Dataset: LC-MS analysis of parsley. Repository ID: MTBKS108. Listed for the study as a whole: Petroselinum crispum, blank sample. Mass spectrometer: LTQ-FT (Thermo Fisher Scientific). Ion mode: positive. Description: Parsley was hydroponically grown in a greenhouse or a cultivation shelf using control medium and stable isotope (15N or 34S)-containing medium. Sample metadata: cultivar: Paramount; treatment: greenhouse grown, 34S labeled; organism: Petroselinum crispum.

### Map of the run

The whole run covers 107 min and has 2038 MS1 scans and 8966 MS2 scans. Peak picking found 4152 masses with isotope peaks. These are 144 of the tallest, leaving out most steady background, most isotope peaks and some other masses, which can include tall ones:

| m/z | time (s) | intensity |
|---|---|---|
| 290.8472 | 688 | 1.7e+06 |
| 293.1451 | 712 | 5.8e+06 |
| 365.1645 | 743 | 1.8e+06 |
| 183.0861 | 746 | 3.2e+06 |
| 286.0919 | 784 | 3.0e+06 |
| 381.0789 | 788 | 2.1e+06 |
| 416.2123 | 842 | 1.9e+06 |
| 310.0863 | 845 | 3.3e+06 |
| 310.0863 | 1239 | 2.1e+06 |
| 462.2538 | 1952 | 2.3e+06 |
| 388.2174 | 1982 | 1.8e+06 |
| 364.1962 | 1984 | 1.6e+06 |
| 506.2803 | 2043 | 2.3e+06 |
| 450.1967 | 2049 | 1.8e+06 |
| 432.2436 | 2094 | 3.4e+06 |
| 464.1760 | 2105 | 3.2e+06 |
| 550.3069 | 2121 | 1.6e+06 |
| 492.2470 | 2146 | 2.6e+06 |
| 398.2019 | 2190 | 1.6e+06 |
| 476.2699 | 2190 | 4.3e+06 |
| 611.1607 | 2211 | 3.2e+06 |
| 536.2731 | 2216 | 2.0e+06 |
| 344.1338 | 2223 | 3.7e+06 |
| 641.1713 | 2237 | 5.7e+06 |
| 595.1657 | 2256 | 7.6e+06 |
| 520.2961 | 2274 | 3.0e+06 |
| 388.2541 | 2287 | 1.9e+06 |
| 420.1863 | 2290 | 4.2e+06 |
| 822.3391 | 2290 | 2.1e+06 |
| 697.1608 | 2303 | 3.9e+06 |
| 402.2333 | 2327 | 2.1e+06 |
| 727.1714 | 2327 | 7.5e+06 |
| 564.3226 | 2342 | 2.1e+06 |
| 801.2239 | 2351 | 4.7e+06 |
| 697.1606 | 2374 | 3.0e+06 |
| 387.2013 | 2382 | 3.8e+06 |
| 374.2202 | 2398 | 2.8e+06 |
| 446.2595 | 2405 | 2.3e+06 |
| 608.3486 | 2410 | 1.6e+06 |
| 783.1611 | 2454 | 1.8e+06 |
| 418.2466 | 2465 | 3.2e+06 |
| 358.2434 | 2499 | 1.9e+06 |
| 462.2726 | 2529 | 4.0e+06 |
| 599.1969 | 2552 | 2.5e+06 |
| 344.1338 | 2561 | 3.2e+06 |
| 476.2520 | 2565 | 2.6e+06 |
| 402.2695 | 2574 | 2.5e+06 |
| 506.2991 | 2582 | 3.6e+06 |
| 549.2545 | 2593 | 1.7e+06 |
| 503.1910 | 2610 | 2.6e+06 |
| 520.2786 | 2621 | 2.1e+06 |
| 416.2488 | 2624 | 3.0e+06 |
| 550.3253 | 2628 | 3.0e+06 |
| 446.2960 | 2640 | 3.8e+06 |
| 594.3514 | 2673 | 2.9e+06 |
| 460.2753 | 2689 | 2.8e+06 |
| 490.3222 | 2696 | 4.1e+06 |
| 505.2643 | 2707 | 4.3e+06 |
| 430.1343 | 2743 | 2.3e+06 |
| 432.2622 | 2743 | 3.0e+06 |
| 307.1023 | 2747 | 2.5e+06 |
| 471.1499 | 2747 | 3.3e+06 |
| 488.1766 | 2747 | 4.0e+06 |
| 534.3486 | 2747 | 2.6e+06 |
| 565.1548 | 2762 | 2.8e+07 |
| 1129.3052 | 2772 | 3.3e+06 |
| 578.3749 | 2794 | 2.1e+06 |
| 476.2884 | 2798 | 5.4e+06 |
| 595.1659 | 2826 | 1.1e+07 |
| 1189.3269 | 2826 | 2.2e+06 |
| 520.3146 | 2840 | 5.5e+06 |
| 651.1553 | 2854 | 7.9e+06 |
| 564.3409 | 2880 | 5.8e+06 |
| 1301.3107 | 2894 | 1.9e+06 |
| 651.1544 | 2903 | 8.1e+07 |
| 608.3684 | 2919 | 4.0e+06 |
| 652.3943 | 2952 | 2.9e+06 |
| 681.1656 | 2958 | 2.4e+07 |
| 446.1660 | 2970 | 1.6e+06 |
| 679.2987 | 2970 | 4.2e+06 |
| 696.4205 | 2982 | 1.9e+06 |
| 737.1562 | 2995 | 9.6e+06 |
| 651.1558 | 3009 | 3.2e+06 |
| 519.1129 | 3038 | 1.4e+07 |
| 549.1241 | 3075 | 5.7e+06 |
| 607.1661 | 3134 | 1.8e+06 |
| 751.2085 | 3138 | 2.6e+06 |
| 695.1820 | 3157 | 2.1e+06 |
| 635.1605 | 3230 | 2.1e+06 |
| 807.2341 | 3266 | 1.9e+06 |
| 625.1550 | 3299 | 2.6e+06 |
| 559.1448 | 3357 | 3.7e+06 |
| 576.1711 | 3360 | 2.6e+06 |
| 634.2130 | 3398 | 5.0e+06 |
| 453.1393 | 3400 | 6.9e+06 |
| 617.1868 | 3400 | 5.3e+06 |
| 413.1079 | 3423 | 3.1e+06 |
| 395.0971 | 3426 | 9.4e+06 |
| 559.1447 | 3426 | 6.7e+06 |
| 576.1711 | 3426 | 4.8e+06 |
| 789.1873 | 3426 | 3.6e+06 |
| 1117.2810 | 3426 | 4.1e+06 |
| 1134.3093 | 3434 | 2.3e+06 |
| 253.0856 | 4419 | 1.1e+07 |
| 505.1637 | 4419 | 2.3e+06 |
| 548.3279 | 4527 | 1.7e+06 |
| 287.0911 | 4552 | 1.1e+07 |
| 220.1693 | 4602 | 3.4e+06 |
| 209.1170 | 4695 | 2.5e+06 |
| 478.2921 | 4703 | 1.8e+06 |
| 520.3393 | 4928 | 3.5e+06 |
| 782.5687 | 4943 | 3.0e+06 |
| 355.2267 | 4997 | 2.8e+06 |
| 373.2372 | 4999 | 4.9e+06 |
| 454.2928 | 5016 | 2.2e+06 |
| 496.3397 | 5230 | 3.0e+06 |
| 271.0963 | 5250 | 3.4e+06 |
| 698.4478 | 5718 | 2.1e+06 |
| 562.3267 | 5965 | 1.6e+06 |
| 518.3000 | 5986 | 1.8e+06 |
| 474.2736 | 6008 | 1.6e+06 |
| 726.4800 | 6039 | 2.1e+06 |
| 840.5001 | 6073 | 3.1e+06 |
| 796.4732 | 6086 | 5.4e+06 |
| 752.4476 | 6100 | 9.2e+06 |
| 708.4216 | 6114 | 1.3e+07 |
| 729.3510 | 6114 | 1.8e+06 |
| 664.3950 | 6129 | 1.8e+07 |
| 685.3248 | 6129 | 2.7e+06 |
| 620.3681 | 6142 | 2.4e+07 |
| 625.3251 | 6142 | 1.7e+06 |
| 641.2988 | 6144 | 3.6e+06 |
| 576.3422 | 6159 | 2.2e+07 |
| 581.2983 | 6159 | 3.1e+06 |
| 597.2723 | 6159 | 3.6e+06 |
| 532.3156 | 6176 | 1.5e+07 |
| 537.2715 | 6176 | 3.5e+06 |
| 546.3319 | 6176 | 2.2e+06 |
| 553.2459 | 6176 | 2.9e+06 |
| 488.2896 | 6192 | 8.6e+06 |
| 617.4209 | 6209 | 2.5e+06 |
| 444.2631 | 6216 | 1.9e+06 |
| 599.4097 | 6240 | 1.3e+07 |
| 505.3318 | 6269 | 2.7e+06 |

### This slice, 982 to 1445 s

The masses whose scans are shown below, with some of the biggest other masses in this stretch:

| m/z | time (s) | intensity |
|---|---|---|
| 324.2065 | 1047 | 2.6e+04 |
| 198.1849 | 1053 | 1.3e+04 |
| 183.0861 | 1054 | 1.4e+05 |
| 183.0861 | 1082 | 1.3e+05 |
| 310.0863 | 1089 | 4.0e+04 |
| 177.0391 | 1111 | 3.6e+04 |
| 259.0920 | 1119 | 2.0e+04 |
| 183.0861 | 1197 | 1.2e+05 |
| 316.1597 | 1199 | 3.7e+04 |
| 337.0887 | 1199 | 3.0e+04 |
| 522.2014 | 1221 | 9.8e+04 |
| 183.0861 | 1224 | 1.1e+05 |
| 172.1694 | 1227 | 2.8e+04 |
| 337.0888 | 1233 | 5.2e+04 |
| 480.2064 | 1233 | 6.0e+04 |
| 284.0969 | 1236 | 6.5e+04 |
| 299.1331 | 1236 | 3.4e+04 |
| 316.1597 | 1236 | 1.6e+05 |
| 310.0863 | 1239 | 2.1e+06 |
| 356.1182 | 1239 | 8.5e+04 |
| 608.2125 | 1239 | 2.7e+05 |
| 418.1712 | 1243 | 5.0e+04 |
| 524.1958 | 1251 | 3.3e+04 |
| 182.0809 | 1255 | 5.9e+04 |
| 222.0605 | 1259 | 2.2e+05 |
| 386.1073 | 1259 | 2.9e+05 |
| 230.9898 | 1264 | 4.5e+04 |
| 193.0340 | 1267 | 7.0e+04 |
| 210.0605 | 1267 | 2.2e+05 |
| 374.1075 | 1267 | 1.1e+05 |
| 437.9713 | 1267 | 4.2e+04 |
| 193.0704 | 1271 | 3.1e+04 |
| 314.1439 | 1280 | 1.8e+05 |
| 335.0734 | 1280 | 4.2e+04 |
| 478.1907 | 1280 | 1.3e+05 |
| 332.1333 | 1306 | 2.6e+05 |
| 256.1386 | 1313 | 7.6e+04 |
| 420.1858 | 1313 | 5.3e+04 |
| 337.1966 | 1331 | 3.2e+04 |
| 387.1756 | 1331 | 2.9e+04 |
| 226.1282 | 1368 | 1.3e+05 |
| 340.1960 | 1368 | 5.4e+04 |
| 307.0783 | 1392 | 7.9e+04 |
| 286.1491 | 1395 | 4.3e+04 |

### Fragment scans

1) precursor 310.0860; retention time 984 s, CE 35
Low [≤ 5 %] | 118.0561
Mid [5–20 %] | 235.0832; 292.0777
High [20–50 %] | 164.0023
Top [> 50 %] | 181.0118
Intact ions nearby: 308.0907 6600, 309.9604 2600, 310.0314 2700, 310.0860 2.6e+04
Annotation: Formula candidates: C13H16N3O4S+ 0.13.

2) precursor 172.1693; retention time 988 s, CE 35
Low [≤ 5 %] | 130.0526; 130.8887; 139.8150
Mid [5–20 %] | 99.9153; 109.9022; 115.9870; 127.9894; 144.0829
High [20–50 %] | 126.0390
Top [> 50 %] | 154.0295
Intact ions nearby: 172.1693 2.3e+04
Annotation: Best ion formula, uncertain: C10H22NO+. Some main peaks are unassigned, so the spectrum may be mixed.

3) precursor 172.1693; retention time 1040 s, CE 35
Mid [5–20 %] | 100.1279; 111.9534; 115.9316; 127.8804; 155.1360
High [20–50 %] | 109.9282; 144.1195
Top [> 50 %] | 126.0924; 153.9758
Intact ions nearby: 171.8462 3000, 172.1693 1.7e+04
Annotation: Best ion formula, uncertain: C10H22NO+. Some main peaks are unassigned, so the spectrum may be mixed.

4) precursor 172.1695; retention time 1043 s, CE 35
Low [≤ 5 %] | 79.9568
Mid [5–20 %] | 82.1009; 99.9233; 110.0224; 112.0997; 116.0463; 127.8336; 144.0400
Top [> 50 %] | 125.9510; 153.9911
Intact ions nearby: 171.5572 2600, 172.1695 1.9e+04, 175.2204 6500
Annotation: Best ion formula, uncertain: C10H22NO+. Some main peaks are unassigned, so the spectrum may be mixed.

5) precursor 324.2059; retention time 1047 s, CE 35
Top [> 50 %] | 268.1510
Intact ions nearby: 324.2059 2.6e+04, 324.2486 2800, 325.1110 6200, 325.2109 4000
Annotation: Ion formula C20H26N3O+; adduct and structure open. This scan alone may not settle the call. Some main peaks are unassigned, so the spectrum may be mixed.

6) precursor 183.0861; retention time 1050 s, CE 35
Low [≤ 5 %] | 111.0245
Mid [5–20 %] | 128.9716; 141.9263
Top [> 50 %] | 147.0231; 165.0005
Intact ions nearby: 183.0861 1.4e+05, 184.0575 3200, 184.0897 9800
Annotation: Best ion formula, uncertain: C6H15O6+. Some main peaks are unassigned, so the spectrum may be mixed.

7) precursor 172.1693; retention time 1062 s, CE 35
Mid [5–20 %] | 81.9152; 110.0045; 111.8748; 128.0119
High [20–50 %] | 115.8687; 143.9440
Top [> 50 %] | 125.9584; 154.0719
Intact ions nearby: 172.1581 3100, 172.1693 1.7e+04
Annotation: Best ion formula, uncertain: C10H22NO+. Some main peaks are unassigned, so the spectrum may be mixed.

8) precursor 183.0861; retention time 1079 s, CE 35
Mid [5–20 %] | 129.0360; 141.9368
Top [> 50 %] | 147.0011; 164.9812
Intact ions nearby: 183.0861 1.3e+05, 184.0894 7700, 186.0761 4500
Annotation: Best ion formula, uncertain: C6H15O6+. Some main peaks are unassigned, so the spectrum may be mixed.

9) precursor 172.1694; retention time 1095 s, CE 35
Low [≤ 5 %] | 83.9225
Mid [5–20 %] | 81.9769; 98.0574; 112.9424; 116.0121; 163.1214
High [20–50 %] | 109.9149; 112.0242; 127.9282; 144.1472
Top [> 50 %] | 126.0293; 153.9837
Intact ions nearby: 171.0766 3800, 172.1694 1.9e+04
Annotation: Best ion formula, uncertain: C10H22NO+. Some main peaks are unassigned, so the spectrum may be mixed.

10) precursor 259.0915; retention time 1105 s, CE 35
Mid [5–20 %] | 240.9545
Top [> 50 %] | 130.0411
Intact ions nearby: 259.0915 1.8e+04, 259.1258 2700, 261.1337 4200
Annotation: Formula candidates: C10H15N2O6+ 0.12.

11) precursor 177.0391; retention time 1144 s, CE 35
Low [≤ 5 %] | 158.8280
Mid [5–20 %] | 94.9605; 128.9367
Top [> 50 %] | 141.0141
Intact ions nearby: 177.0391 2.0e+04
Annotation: Best ion formula, uncertain: C6H9O6+.

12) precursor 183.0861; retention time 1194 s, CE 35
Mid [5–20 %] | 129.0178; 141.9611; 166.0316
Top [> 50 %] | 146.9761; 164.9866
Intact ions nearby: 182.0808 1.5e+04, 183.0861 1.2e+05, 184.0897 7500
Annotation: Likely inorganic or metal-containing ion. This scan alone may not settle the call. Confidence 0.78.

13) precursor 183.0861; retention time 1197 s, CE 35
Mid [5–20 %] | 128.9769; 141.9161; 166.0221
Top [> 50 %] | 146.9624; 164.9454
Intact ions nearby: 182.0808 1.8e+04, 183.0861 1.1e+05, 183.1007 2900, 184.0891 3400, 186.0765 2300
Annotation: Best ion formula, uncertain: C6H15O6+. Some main peaks are unassigned, so the spectrum may be mixed.

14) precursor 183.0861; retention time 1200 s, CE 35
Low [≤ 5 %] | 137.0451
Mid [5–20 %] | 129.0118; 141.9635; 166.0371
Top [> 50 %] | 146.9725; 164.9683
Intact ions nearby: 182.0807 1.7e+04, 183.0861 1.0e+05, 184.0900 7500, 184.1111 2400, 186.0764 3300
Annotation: Likely inorganic or metal-containing ion. This scan alone may not settle the call. Confidence 0.78.

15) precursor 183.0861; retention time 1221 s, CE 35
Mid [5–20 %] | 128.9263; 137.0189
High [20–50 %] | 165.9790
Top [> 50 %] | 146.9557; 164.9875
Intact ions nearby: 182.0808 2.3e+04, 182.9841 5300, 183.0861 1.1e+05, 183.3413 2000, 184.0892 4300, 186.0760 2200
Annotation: Likely inorganic or metal-containing ion. This scan alone may not settle the call. Confidence 0.78.

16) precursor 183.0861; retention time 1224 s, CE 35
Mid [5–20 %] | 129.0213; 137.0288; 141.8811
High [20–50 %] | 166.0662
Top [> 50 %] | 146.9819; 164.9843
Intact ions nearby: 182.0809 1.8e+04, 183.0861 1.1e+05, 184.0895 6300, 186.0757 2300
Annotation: Likely inorganic or metal-containing ion. This scan alone may not settle the call. Confidence 0.78.

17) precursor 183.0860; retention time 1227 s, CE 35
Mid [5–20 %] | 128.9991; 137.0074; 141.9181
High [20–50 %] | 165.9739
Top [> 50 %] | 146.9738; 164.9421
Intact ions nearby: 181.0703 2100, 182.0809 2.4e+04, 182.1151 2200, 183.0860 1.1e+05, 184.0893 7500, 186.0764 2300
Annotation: Likely inorganic or metal-containing ion. This scan alone may not settle the call. Confidence 0.78.

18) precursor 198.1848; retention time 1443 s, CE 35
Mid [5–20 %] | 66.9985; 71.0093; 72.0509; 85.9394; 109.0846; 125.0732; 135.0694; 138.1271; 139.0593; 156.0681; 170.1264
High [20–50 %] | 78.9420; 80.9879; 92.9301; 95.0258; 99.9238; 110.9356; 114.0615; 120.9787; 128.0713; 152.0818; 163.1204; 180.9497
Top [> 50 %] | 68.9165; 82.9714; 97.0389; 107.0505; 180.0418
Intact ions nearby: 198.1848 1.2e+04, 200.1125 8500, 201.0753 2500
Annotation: Best ion formula, uncertain: C12H24NO+. Some main peaks are unassigned, so the spectrum may be mixed.

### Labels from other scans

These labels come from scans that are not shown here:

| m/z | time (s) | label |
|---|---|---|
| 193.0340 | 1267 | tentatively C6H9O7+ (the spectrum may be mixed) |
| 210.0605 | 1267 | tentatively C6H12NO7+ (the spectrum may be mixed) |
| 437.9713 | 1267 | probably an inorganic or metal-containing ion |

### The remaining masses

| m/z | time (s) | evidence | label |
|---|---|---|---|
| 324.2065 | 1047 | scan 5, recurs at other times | probably C20H26N3O+ (the spectrum may be mixed) (perhaps background, or a peak's tail) |
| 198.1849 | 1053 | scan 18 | tentatively C12H24NO+ (the spectrum may be mixed) |
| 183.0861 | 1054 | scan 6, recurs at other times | tentatively C6H15O6+ (the spectrum may be mixed) (perhaps background, or a peak's tail) |
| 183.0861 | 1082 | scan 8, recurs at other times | tentatively C6H15O6+ (the spectrum may be mixed) (perhaps background, or a peak's tail) |
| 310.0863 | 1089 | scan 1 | unknown |
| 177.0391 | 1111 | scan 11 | tentatively C6H9O6+ |
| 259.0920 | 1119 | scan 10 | unknown |
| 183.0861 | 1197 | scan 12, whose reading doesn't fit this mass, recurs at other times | unknown (perhaps background, or a peak's tail) |
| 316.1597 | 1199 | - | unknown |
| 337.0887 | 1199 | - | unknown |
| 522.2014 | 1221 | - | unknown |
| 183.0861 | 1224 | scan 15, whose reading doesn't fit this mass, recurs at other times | unknown (perhaps background, or a peak's tail) |
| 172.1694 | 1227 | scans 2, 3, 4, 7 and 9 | tentatively C10H22NO+ (the spectrum may be mixed) |
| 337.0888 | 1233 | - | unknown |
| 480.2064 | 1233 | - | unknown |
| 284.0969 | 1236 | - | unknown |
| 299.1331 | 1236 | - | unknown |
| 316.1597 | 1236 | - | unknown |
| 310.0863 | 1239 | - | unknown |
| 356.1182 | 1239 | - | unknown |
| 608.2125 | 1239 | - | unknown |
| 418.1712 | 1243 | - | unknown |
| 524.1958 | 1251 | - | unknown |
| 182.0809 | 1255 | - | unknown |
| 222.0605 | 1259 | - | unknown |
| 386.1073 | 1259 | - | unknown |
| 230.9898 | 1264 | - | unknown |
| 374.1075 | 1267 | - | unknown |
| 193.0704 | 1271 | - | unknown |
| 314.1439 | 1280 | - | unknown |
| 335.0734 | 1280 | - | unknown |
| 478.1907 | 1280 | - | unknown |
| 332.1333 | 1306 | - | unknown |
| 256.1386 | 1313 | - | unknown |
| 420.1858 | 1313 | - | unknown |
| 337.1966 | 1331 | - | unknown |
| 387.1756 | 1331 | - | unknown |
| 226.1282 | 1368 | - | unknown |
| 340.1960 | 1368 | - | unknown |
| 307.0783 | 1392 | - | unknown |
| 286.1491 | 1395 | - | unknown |